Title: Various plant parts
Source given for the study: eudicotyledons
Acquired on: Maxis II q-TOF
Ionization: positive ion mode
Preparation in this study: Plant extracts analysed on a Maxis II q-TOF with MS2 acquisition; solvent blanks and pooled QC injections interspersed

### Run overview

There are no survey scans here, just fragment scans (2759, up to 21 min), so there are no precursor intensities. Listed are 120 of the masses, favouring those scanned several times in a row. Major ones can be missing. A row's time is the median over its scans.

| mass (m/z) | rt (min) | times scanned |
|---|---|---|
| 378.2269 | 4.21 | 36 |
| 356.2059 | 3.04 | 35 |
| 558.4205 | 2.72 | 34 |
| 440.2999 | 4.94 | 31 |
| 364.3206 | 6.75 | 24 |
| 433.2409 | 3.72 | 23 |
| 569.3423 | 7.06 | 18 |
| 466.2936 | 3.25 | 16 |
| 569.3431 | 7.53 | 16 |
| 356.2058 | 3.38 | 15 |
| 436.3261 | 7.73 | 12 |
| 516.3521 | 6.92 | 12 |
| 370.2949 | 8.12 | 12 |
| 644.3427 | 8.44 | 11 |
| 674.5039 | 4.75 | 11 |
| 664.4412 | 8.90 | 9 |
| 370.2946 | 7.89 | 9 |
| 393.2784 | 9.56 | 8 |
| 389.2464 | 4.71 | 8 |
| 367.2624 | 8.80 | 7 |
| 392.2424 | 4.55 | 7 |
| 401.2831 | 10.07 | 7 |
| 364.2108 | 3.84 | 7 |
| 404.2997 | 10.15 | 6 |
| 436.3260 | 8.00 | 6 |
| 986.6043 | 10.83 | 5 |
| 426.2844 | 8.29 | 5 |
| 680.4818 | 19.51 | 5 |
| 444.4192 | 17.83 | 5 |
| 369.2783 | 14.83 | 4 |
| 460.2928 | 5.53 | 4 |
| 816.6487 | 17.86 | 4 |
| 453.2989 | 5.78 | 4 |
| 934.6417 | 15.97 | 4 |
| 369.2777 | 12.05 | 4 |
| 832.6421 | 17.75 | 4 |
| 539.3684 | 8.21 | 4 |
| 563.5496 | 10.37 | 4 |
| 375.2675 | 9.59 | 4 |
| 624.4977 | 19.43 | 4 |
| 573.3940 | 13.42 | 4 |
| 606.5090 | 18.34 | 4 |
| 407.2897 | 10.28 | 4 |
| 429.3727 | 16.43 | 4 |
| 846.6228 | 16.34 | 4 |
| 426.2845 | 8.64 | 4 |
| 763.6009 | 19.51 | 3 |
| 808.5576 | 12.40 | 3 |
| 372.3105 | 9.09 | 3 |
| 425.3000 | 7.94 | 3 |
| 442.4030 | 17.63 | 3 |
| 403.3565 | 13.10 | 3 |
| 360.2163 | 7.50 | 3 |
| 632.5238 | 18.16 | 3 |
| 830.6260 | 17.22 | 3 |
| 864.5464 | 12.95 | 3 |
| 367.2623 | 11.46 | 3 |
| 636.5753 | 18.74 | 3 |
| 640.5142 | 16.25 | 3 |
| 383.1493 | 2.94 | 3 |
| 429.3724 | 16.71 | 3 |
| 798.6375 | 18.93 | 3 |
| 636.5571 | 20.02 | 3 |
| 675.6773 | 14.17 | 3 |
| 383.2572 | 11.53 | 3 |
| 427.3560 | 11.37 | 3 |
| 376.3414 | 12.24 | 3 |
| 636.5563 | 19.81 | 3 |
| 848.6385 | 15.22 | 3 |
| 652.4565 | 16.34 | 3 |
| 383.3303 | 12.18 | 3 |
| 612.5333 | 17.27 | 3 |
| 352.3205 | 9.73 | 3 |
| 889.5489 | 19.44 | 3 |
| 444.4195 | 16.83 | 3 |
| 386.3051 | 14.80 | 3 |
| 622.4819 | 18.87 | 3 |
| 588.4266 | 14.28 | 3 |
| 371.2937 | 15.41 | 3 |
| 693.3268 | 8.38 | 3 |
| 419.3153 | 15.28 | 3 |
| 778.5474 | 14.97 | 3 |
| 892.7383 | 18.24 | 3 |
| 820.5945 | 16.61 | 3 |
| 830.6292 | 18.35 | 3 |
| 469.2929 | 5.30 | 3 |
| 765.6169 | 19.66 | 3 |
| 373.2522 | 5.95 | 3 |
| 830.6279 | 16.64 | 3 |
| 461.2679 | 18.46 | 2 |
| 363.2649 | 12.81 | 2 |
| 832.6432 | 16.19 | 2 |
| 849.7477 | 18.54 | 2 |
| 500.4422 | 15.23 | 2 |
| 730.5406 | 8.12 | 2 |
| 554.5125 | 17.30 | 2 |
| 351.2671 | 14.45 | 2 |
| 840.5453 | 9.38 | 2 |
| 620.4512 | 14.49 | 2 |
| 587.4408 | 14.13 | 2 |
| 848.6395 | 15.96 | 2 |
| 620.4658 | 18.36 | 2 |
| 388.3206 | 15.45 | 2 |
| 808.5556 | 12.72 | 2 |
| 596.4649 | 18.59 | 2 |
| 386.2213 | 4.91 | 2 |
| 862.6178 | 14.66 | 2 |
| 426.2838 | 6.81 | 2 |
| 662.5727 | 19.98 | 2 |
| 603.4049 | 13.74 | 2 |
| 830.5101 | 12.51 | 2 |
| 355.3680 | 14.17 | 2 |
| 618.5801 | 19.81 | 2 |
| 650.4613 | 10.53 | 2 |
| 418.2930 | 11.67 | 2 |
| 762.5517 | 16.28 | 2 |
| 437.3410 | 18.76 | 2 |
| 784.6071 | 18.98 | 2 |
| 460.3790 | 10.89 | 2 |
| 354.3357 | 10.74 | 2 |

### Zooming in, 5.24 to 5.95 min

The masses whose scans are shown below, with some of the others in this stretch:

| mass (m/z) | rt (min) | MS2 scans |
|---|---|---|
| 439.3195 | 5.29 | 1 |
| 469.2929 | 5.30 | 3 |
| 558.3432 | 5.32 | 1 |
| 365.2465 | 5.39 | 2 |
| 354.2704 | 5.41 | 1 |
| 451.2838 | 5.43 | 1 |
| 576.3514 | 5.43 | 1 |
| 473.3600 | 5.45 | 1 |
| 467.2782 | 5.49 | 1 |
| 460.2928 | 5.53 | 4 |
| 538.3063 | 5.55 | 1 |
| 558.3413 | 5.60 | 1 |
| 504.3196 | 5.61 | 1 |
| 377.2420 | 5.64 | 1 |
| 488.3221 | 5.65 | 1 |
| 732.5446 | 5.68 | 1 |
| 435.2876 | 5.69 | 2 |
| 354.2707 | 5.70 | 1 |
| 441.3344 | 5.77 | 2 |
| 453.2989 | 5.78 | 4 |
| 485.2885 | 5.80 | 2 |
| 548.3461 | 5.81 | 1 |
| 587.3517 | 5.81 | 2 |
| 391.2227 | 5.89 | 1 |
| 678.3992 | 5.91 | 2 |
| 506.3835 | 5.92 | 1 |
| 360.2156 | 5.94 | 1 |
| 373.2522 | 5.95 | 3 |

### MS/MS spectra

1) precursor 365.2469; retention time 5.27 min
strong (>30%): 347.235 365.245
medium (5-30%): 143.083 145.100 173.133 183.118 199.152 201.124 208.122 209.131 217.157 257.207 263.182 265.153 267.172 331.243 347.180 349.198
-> Assigned product ions: 347.235 C25H31O+, 267.172 C19H23O+, 217.157 C15H21O+, 209.131 C16H17+, 145.100 C11H13+. Best ion formula, uncertain: C25H33O2+.

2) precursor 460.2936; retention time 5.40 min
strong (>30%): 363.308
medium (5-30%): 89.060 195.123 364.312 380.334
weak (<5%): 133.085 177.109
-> Assigned ions: 363.308 C20H43O5+, 195.123 C8H19O5+, 89.060 C4H9O2+. [M+NH4]+ of C20H42O8S; a weak lead is CCCCCCCCCCCCOCCOCCOCCOCCOS(=O)(=O)O or something close to it. (p = 0.64) Likely class: Organic sulfuric acids and derivatives.

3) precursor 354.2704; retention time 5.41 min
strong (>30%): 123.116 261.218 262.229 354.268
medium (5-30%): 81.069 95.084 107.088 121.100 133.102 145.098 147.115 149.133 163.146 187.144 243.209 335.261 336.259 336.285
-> Precursor loses H2O to 336.259. No formula scored well. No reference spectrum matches.

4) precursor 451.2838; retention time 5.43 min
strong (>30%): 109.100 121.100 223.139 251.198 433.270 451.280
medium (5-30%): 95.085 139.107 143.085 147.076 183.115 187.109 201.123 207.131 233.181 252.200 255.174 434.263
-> Best ion formula, uncertain: C29H39O4+. This ion alone may not settle the call.

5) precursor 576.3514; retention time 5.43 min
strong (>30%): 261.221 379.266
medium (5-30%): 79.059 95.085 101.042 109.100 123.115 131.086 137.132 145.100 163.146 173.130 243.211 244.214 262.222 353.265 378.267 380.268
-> Fragments: 379.266 C19H39O7+, 261.221 C18H29O+, 243.211 C18H27+, 137.132 C10H17+, 109.100 C8H13+, 95.085 C7H11+. Best ion formula, uncertain: C32H50NO8+. (p = 0.61)

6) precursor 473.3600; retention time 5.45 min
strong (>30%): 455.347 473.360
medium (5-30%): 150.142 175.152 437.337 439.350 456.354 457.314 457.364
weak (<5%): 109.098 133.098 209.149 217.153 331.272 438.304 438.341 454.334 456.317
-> Precursor loses 2 H2O to 437.337. Composition C30H49O4+; not identified further. A better scan would help confirm this.

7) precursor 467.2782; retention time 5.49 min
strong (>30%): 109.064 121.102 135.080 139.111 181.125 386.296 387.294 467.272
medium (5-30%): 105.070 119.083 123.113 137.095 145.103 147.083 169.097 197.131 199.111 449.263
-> Small ions: 139.111 C9H15O+, 105.070 C8H9+. No formula scored well. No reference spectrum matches.

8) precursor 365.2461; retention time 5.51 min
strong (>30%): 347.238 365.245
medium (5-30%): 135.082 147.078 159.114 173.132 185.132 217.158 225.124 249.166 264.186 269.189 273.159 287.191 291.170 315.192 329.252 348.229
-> Assigned product ions: 269.189 C19H25O+, 217.158 C15H21O+, 185.132 C14H17+. Best ion formula, uncertain: C25H33O2+.

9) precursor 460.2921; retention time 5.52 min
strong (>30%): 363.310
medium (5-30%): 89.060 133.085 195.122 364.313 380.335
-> Precursor loses SO3 to 380.335. [M+NH4]+ of C20H42O8S; a weak lead is CCCCCCCCCCCCOCCOCCOCCOCCOS(=O)(=O)O or something close to it. (p = 0.65)

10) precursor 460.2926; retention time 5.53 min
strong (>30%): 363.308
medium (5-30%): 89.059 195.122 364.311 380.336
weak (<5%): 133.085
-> Precursor loses SO3 to 380.336. Assigned ions: 363.308 C20H43O5+, 195.122 C8H19O5+, 133.085 C6H13O3+, 89.059 C4H9O2+. [M+NH4]+ of C20H42O8S; a weak lead is CCCCCCCCCCCCOCCOCCOCCOCCOS(=O)(=O)O or something close to it. (p = 0.65)

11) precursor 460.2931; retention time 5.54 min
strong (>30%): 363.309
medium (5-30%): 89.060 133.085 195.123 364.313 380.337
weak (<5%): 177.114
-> Precursor loses SO3 to 380.337. Assigned product ions: 363.309 C20H43O5+, 195.123 C8H19O5+. [M+NH4]+ of C20H42O8S; a weak lead is CCCCCCCCCCCCOCCOCCOCCOCCOS(=O)(=O)O or something close to it. (p = 0.65) Likely class: Organic sulfuric acids and derivatives.

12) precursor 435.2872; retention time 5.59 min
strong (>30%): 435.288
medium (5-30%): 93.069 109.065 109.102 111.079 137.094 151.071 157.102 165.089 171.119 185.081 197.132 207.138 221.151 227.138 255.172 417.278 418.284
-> Precursor loses H2O to 417.278. Small ions: 109.065 C7H9O+, 93.069 C7H9+. No formula scored well. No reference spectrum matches.

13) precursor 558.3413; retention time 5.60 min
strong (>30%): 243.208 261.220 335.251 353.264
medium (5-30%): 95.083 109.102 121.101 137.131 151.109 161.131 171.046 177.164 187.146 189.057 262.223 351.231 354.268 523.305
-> Precursor loses H2O + NH3 to 523.305. Small ions: 137.131 C10H17+. No formula scored well. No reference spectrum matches.

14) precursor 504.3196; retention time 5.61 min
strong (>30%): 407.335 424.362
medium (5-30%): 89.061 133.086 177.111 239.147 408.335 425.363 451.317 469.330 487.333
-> Precursor loses SO3 to 424.362. [M+NH4]+ of C22H46O9S; a weak lead is C12-alkyl-5-ethoxy-sulfate, CCCCCCCCCCCCOCCOCCOCCOCCOCCOS(=O)(=O)O or something close to it.

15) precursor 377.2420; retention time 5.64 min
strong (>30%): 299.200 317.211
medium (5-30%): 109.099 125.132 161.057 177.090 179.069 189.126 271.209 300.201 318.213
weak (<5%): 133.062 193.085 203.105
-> Fragment formulas: 317.211 C20H29O3+, 299.200 C20H27O2+, 189.126 C13H17O+, 179.069 C10H11O3+, 177.090 C11H13O2+, 125.132 C9H17+. Best ion formula, uncertain: C21H33N2O4+. (p = 0.59)

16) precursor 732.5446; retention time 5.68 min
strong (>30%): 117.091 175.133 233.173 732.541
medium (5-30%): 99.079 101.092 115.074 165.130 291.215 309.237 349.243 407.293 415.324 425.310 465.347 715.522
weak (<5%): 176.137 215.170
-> Tentatively PPG (12), CC(O)COC(C)COC(C)COC(C)COC(C)COC(C)COC(C)COC(C)COC(C)COC(C)COC(C)COC(C)CO (C36H74O13, [M+NH4]+). (p = 0.53). Likely class: Organooxygen compounds. A better scan would help confirm this.
Structure candidates for C36H74O13 [M+NH4]+, most likely first:
- PPG (12), CC(O)COC(C)COC(C)COC(C)COC(C)COC(C)COC(C)COC(C)COC(C)COC(C)COC(C)COC(C)CO: 0.53
- none of these: 0.47

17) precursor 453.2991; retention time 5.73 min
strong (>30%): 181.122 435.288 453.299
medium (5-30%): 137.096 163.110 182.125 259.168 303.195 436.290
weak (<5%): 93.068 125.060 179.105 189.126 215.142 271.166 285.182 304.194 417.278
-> Precursor loses H2O to 435.288. Best ion formula, uncertain: C29H41O4+. (p = 0.58)

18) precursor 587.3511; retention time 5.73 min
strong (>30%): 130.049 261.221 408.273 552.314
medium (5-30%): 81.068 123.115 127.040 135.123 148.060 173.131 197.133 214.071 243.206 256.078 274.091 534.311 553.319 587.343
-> Precursor loses H2O + NH3 to 552.314. Small ions: 130.049 C5H8NO3+. No formula scored well. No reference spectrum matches.

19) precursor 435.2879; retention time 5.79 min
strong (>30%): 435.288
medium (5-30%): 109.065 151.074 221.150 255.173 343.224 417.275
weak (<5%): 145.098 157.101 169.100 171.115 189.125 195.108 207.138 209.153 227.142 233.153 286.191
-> Peaks explained: 255.173 C18H23O+, 109.065 C7H9O+. Composition C29H39O3+; not identified further. (p = 0.93)

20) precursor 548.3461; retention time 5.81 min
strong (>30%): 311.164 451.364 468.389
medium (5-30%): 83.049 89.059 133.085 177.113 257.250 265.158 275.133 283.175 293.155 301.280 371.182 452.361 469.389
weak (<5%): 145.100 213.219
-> Precursor loses SO3 to 468.389. Fragments: 293.155 C17H25O2S+, 283.175 C12H27O7+, 265.158 C19H21O+, 145.100 C11H13+, 89.059 C4H9O2+, 83.049 C5H7O+. Best ion formula, uncertain: C24H54NO10S+.

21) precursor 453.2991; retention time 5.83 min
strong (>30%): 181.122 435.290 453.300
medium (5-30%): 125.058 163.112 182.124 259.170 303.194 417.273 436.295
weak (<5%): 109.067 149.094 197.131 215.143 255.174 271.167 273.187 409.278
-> Peaks explained: 435.290 C29H39O3+, 303.194 C19H27O3+, 181.122 C11H17O2+, 163.112 C11H15O+. Best ion formula, uncertain: C29H41O4+. (p = 0.58)

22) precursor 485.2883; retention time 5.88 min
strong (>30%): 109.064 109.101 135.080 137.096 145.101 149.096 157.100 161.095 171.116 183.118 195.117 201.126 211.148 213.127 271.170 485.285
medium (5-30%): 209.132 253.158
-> Small ions: 171.116 C13H15+, 145.101 C11H13+, 137.096 C9H13O+, 109.101 C8H13+, 109.064 C7H9O+. No formula scored well. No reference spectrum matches.

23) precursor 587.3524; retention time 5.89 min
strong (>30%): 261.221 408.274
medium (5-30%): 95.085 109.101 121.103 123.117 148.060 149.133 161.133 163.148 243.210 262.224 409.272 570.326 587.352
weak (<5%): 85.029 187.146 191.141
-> Fragments: 409.272 C27H37O3+, 408.274 C23H38NO5+, 261.221 C18H29O+. Best ion formula, uncertain: C29H51N2O10+. (p = 0.58)

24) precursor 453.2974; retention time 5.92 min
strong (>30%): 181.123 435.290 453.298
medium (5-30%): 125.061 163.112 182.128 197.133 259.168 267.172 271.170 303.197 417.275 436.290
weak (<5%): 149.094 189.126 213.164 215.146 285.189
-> Precursor loses 2 H2O to 417.275. Best ion formula, uncertain: C29H41O4+. A better scan would help confirm this.

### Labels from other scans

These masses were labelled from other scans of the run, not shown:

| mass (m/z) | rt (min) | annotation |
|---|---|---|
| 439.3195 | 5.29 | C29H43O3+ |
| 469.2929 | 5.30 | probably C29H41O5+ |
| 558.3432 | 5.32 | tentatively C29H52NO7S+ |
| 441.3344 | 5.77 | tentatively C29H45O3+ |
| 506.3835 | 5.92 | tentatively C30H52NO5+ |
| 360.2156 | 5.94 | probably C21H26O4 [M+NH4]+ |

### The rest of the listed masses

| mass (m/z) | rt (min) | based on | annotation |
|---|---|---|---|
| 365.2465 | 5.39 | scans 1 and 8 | tentatively C25H33O2+ |
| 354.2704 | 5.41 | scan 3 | no label |
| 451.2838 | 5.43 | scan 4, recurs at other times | tentatively C29H39O4+ (perhaps background, or a peak's tail) |
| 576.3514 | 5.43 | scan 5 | tentatively C32H50NO8+ |
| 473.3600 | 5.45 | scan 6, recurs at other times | probably C30H49O4+ (perhaps background, or a peak's tail) |
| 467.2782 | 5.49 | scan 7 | no label |
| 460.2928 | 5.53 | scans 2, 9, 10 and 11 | tentatively CCCCCCCCCCCCOCCOCCOCCOCCOS(=O)(=O)O or an isomer, C20H42O8S [M+NH4]+, usually a lab contaminant |
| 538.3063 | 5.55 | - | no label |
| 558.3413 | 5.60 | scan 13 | no label |
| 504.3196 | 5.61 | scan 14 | tentatively C12-alkyl-5-ethoxy-sulfate or an isomer, C22H46O9S [M+NH4]+, usually a lab contaminant |
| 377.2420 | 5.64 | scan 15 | tentatively C21H33N2O4+ |
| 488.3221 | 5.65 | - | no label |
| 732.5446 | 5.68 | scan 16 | tentatively PPG (12), C36H74O13 [M+NH4]+, usually a lab contaminant |
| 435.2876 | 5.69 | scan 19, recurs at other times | C29H39O3+ (perhaps background, or a peak's tail) |
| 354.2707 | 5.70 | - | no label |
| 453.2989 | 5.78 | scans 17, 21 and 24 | tentatively C29H41O4+ |
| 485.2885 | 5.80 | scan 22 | no label |
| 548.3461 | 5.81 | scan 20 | tentatively C24H54NO10S+, in a PEG-type series, so probably a contaminant |
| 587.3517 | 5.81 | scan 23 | tentatively C29H51N2O10+ |
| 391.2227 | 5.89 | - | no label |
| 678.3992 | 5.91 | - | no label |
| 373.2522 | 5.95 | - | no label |